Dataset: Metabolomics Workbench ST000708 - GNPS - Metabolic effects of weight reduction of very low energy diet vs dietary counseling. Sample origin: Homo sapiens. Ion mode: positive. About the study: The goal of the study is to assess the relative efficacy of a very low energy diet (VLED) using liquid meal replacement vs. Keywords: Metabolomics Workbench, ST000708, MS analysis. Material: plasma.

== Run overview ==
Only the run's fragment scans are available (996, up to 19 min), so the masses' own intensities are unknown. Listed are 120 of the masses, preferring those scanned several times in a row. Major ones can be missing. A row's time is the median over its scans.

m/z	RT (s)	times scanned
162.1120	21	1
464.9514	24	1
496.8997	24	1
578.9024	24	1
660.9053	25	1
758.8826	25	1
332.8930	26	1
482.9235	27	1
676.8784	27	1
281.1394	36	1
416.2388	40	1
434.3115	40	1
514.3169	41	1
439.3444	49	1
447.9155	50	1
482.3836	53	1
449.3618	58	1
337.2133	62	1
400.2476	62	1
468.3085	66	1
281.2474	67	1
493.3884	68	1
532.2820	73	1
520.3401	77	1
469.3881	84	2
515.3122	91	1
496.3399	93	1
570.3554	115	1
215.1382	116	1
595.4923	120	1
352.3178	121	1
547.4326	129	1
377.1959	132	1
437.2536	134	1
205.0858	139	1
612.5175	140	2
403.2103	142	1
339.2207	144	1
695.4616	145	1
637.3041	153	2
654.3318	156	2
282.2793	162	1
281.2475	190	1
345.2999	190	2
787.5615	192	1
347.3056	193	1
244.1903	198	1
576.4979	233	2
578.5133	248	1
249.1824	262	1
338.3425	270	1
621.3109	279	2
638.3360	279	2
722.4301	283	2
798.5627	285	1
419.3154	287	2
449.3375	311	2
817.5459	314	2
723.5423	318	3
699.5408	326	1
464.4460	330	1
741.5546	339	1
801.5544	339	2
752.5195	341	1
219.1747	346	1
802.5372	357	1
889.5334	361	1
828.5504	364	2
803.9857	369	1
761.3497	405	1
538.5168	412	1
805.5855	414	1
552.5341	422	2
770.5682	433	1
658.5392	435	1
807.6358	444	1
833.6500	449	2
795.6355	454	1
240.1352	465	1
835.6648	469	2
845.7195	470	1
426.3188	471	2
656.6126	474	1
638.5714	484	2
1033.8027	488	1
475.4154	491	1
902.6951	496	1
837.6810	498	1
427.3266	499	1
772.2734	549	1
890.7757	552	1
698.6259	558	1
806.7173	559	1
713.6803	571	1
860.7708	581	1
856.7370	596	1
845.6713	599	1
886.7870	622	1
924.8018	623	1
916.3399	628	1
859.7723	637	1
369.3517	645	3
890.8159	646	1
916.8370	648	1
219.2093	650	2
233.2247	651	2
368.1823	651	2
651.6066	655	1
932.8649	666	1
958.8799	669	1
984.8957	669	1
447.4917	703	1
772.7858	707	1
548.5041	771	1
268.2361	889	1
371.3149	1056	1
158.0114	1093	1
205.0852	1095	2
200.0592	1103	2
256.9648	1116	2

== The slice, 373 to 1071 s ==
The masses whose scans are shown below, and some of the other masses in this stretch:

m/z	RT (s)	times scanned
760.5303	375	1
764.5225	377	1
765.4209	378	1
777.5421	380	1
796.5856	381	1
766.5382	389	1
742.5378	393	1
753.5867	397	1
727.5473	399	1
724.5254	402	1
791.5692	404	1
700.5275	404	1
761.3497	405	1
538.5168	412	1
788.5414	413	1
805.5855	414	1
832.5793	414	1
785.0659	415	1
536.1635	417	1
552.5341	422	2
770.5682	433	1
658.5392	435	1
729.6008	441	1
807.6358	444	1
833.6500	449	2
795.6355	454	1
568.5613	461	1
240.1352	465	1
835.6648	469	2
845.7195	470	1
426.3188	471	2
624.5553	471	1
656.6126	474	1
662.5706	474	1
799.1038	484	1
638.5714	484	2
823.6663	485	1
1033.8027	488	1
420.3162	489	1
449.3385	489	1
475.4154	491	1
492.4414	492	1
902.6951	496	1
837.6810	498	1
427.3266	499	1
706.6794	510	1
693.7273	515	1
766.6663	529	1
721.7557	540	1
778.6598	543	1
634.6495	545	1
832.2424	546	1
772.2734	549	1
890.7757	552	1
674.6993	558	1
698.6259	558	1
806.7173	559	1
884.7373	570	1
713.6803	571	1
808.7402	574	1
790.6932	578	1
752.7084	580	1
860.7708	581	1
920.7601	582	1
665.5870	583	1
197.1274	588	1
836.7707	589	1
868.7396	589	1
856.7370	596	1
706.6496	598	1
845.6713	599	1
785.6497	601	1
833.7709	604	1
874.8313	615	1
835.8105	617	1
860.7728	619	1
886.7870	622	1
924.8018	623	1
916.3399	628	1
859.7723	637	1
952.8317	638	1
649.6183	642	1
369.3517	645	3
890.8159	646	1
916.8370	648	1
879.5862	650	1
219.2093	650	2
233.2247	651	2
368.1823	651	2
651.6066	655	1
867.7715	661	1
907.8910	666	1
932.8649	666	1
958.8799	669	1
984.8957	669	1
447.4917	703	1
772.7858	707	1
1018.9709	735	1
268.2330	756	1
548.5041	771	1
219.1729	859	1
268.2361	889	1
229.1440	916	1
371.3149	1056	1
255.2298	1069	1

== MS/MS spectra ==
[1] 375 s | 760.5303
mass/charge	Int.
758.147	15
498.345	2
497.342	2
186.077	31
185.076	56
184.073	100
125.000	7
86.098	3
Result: [M+H]+ of PC O-36:8, C44H74NO7P (rule-based lipid annotation).
Peaks: m/z 125.000 C2H6O4P+; m/z 184.073 C5H15NO4P+

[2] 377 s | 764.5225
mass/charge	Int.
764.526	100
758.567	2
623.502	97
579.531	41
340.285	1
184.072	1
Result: Level 3: PE 38:6 | C43H74NO8P | [M+H]+. Sum composition; the individual chains are not resolved.

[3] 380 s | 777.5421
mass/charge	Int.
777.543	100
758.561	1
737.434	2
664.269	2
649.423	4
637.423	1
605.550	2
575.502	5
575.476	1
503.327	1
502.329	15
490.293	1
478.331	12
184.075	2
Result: Tentatively the lipid PS 34:2 (C40H74NO10P, [M+NH4]+). A better scan would help confirm this. Confidence 0.61.
Peaks: m/z 184.075 C12H10NO+; m/z 478.331 C24H49NO6P+; m/z 490.293 C24H45NO7P+; m/z 502.329 C26H49NO6P+; m/z 503.327 C25H48N2O6P+; m/z 637.423 C31H62N2O9P+; m/z 777.543 C40H78N2O10P+ (precursor)

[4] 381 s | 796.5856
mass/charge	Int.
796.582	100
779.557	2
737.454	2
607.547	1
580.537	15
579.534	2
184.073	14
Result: Tentative composition C45H83NO8P+. Confidence 0.65.
Peaks: m/z 184.073 C5H15NO4P+; m/z 579.534 C37H71O4+; m/z 779.557 C45H80O8P+ loss of NH3; m/z 796.582 C45H83NO8P+ (precursor)

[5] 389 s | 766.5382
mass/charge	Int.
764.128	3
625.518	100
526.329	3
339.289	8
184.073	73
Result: Ion formula C43H77NO8P+; adduct and structure open.

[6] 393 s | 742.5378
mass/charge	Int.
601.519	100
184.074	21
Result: Tentative composition C41H77NO8P+. Confidence 0.83. Class: Glycerophospholipids.
Peaks: m/z 184.074 C5H15NO4P+; m/z 601.519 C39H69O4+

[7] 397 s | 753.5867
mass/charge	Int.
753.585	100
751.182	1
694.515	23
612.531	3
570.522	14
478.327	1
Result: Lipid SM 36:1;O2 (C41H83N2O6P, [M+Na]+); chains and positions are not fixed. Confidence 0.95.
Peaks: m/z 694.515 C38H74NNaO6P+ loss of C3H9N; m/z 753.585 C41H83N2NaO6P+ (precursor)

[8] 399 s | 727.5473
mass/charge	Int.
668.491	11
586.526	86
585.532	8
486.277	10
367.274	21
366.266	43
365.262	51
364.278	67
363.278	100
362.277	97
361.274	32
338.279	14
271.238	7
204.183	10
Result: The ion at 364.278 would be the monomer if this is a proton-bound dimer. Losses from the precursor: C2H8NO4P to 586.526.

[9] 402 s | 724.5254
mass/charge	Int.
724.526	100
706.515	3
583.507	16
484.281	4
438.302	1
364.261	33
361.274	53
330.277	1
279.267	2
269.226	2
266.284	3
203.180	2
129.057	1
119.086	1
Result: Tentatively the lipid PE O-36:5 (C41H74NO7P, [M+H]+). Confidence 0.59.
Peaks: m/z 203.180 C15H23+; m/z 266.284 C18H36N+; m/z 279.267 C19H35O+; m/z 361.274 C23H37O3+; m/z 364.261 C18H39NO4P+; m/z 484.281 C25H43NO6P+; m/z 583.507 C39H67O3+; m/z 706.515 C41H73NO6P+ loss of H2O; m/z 724.526 C41H75NO7P+ (precursor)

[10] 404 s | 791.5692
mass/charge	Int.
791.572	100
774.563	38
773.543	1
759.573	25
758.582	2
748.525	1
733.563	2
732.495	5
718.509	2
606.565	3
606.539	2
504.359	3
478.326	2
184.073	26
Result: Tentative composition C45H80N2O7P+. Another ion of the same compound would help confirm this. Confidence 0.81.
Peaks: m/z 184.073 C5H15NO4P+; m/z 504.359 C30H51NO3P+; m/z 606.565 C42H72NO+; m/z 732.495 C42H71NO7P+ loss of C3H9N; m/z 733.563 C43H78N2O5P+ loss of C2H2O2; m/z 774.563 C45H79N2O6P+•; m/z 791.572 C45H80N2O7P+ (precursor)

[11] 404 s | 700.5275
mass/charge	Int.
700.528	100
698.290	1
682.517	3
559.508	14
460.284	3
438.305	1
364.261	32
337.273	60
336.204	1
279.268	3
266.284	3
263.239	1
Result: Tentatively the lipid PE O-34:3 (C39H74NO7P, [M+H]+). Confidence 0.58.
Peaks: m/z 266.284 C18H36N+; m/z 279.268 C19H35O+; m/z 337.273 C21H37O3+; m/z 364.261 C18H39NO4P+; m/z 460.284 C23H43NO6P+; m/z 559.508 C37H67O3+; m/z 682.517 C39H73NO6P+ loss of H2O; m/z 700.528 C39H75NO7P+ (precursor)

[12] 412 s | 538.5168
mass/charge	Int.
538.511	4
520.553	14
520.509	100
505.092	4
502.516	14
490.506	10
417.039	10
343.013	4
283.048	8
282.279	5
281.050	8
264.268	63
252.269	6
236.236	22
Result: Level 3: Cer 34:1;O2 | C34H67NO3 | [M+H]+.
Peaks: m/z 236.236 C16H30N+; m/z 252.269 C17H34N+; m/z 264.268 C18H34N+; m/z 282.279 C18H36NO+; m/z 520.509 C34H66NO2+ loss of H2O

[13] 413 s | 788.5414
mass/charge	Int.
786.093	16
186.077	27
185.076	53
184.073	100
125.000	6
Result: Lipid PS 36:2 (C42H78NO10P, [M+H]+); chains and positions are not fixed. Confidence 0.92.
Peaks: m/z 125.000 C2H6O4P+; m/z 184.073 C5H15NO4P+

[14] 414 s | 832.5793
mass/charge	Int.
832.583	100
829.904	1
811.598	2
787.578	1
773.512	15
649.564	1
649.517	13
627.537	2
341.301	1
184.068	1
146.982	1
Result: Ion C46H84NNaO8P+, likely [M+Na]+ of C46H84NO8P; structure open. Confidence 0.80. Class: Glycerophospholipids.
Peaks: m/z 146.982 C2H5NaO4P+; m/z 773.512 C43H75NaO8P+ loss of C3H9N; m/z 832.583 C46H84NNaO8P+ (precursor)

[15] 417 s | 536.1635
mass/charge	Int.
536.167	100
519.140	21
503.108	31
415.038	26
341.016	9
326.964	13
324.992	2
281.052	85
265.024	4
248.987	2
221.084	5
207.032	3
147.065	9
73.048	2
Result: Reads as siloxane background ion. Confidence 0.95.

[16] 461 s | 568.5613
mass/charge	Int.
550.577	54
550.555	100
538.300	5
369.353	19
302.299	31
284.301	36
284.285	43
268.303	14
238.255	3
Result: Reads as inorganic or metal-containing ion. A better scan would help confirm this. Confidence 0.73.

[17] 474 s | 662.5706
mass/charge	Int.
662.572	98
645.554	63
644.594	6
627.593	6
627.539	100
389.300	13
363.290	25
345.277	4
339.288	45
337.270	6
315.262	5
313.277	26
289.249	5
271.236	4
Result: Ion formula C41H76NO5+; adduct and structure open. Confidence 0.95. Class: Glycerolipids. A better scan would help confirm this.
Peaks: m/z 313.277 C22H35N+•; m/z 363.290 C23H39O3+; m/z 627.539 C41H71O4+ loss of H2O + NH3; m/z 662.572 C41H76NO5+ (precursor)

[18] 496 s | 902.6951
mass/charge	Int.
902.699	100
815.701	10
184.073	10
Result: Tentatively the lipid PC O-46:7 (C54H96NO7P, [M+H]+). Confidence 0.59.
Peaks: m/z 184.073 C5H15NO4P+; m/z 902.699 C54H97NO7P+ (precursor)

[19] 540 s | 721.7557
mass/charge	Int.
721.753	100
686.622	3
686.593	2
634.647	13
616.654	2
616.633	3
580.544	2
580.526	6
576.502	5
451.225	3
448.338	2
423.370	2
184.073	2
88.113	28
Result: Formula candidates: C47H97N2O2+, score 0.15. Low-mass fragments fit 88.113 C5H14N+.

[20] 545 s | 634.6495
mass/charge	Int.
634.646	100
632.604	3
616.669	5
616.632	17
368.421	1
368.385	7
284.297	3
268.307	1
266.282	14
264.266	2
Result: Tentative composition C42H84NO2+. Another ion of the same compound would help confirm this.

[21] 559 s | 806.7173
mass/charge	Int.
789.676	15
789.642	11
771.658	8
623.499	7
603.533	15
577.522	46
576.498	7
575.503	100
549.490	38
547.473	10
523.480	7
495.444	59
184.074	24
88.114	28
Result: Ion C50H96NO6+, likely [M+NH4]+ of C50H92O6; structure open. Confidence 0.92. Class: Glycerolipids.
Peaks: m/z 547.473 C35H63O4+; m/z 549.490 C35H65O4+; m/z 575.503 C37H67O4+; m/z 576.498 C36H66NO4+; m/z 577.522 C37H69O4+; m/z 603.533 C39H71O4+

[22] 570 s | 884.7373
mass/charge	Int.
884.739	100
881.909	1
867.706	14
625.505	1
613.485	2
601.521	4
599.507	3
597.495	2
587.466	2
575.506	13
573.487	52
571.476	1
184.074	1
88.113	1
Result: Tentative composition C55H98NO7+.
Peaks: m/z 573.487 C37H65O4+; m/z 575.506 C37H67O4+; m/z 599.507 C39H67O4+; m/z 601.521 C39H69O4+; m/z 613.485 C39H65O5+; m/z 867.706 C55H95O7+ loss of NH3; m/z 884.739 C55H98NO7+ (precursor)

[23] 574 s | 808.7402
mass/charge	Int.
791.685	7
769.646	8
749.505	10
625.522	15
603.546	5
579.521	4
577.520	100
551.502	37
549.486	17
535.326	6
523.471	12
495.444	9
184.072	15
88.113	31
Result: Ion C50H98NO6+, likely [M+NH4]+ of C50H94O6; structure open. Confidence 0.94. Class: Glycerolipids.
Peaks: m/z 523.471 C33H63O4+; m/z 549.486 C35H65O4+; m/z 551.502 C35H67O4+; m/z 577.520 C37H69O4+

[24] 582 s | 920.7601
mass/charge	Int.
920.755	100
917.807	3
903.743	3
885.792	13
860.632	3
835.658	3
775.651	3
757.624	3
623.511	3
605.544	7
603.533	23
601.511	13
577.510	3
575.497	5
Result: Tentative composition C59H100NO6+. What was isolated is the M+2 isotope of that ion.

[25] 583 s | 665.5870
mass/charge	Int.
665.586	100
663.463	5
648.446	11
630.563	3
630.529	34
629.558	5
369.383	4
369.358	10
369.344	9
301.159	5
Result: Tentative composition C45H77O3+. Another ion of the same compound would help confirm this.

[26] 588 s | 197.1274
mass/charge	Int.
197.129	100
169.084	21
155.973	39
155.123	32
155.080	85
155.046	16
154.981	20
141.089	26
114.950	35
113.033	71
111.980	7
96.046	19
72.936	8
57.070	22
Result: Losses from the precursor: C3H6 to 155.080. Low-mass fragments fit 57.070 C4H9+.

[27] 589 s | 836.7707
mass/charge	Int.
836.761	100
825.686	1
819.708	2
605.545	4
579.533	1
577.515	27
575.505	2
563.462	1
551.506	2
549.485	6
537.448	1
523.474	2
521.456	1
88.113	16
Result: Ion formula C52H102NO6+; adduct and structure open. A better scan would help confirm this.

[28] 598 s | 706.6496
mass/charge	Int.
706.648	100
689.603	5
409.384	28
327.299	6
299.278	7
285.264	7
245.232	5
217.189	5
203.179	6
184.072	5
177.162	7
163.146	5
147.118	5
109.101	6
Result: Ion formula C48H84NO2+; adduct and structure open.

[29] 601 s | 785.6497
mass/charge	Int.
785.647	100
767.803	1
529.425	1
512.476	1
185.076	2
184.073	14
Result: sphingomyelin; SM 40:2;O2; C45H89N2O6P; [M+H]+. Only the total of carbons and double bonds is known.
Peaks: m/z 184.073 C5H15NO4P+; m/z 785.647 C45H90N2O6P+ (precursor)

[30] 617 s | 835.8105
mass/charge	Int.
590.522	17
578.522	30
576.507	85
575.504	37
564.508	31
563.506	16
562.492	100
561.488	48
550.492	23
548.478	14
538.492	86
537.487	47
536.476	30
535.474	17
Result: Tentative composition C54H107O5+.

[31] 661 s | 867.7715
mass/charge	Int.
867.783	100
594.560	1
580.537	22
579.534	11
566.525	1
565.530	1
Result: Tentative composition C55H104NaO5+. Another ion of the same compound would help confirm this.

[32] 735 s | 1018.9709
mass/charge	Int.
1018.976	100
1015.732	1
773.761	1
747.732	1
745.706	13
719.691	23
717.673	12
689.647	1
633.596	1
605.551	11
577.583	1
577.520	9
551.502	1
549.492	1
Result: triacylglycerol; TG 62:1; C65H124O6; [M+NH4]+.
Peaks: m/z 577.520 C37H69O4+; m/z 605.551 C39H73O4+; m/z 689.647 C45H85O4+; m/z 717.673 C47H89O4+; m/z 719.691 C47H91O4+; m/z 745.706 C49H93O4+; m/z 1018.976 C65H128NO6+ (precursor)

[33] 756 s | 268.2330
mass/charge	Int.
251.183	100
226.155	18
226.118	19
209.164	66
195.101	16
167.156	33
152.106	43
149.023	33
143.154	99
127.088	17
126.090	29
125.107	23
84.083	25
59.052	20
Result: Unassigned.

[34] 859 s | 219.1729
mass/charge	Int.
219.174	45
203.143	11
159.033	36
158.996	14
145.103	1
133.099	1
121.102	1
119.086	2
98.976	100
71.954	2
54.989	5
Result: Tentative composition C15H23O+. The call may need more than this one scan. Much of the strong signal is not assigned to this ion.

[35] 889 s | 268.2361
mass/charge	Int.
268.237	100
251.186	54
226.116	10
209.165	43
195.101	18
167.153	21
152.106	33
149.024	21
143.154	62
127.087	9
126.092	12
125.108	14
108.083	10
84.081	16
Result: Low-mass fragments fit 143.154 C8H19N2+.

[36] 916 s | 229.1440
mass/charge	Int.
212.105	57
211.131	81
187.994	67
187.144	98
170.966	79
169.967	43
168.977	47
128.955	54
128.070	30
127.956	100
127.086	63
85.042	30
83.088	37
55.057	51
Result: No confident match or formula.

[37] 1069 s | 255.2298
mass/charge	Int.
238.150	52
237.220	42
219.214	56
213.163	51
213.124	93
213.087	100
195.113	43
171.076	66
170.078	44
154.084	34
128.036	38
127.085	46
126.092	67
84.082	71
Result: Losses from the precursor: H2O to 237.220.

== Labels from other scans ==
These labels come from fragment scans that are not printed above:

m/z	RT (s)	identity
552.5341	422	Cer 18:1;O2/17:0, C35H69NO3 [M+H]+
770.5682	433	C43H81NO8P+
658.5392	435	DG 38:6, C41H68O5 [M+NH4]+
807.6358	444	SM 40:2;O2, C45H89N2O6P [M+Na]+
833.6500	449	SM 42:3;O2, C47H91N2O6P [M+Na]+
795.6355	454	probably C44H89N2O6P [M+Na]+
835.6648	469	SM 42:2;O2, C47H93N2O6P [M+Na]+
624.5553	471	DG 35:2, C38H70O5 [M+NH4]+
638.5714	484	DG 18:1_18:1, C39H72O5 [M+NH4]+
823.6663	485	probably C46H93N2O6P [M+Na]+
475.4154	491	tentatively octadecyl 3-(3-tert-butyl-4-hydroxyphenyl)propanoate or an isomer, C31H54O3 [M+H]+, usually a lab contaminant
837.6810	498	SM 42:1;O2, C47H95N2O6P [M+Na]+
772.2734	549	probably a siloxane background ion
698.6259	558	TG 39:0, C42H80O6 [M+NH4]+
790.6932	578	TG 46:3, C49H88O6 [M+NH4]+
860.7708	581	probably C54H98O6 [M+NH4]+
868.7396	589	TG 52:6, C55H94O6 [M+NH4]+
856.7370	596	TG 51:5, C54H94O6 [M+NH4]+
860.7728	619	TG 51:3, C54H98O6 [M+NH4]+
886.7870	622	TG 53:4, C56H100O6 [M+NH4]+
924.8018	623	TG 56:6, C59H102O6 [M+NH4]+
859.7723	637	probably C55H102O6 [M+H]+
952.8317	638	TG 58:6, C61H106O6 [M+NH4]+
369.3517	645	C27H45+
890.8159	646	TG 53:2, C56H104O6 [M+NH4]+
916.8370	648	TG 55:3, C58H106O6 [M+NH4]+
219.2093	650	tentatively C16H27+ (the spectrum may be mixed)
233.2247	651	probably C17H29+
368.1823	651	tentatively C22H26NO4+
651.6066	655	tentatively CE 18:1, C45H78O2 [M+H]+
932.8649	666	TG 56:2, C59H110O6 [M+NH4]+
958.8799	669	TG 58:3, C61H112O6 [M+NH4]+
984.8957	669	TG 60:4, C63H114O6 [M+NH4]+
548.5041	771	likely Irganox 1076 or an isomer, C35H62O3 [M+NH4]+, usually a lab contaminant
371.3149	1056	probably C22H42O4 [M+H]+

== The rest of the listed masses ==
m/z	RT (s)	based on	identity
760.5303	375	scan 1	PC O-36:8, C44H74NO7P [M+H]+
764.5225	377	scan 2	PE 38:6, C43H74NO8P [M+H]+
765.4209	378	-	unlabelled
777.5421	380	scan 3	tentatively PS 34:2, C40H74NO10P [M+NH4]+
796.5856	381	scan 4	tentatively C45H83NO8P+
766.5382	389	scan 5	probably C43H77NO8P+
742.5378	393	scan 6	tentatively C41H77NO8P+
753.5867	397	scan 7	SM 36:1;O2, C41H83N2O6P [M+Na]+
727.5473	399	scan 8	unlabelled
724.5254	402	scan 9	tentatively PE O-36:5, C41H74NO7P [M+H]+
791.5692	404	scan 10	tentatively C45H80N2O7P+
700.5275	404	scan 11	tentatively PE O-34:3, C39H74NO7P [M+H]+
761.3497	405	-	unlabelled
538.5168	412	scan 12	Cer 34:1;O2, C34H67NO3 [M+H]+
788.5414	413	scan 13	PS 36:2, C42H78NO10P [M+H]+
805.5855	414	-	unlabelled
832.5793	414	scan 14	probably C46H84NO8P [M+Na]+
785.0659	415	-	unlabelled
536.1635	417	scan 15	probably a siloxane background ion
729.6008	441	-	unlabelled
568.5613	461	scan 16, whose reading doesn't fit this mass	unlabelled
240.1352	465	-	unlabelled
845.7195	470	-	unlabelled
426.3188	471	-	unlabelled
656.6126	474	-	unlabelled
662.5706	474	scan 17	probably C41H76NO5+
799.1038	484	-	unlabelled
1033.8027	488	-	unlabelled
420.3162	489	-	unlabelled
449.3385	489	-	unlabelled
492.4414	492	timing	probably [M+NH4]+ of the molecule that gives 475.4154 (C31H54O3), usually a lab contaminant
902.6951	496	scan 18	tentatively PC O-46:7, C54H96NO7P [M+H]+
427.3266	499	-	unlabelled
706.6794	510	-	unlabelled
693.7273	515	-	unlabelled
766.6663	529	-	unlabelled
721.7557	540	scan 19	unlabelled
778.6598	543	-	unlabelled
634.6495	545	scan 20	tentatively C42H84NO2+
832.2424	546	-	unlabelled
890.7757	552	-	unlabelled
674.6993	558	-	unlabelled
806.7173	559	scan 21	probably C50H92O6 [M+NH4]+
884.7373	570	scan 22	tentatively C55H98NO7+
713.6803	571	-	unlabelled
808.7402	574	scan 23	probably C50H94O6 [M+NH4]+
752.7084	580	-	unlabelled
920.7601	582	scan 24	perhaps an isotope peak of C59H100NO6+
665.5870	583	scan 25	tentatively C45H77O3+
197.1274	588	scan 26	unlabelled
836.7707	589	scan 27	probably C52H102NO6+
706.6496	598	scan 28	probably C48H84NO2+
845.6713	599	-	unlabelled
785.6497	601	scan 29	SM 40:2;O2, C45H89N2O6P [M+H]+
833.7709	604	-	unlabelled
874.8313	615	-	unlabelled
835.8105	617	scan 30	tentatively C54H107O5+
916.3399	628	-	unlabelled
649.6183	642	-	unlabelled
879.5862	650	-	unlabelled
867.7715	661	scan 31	tentatively C55H104NaO5+
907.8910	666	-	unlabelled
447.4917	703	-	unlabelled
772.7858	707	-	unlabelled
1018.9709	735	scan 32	TG 62:1, C65H124O6 [M+NH4]+
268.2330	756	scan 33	unlabelled
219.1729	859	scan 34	tentatively C15H23O+ (the spectrum may be mixed)
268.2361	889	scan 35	unlabelled
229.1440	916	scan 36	unlabelled
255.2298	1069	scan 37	unlabelled

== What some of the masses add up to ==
- At 491 s, 2 masses probably come from one molecule, tentatively octadecyl 3-(3-tert-butyl-4-hydroxyphenyl)propanoate or an isomer (C31H54O3), usually a lab contaminant: 475.4154 [M+H]+ and 492.4414 [M+NH4]+.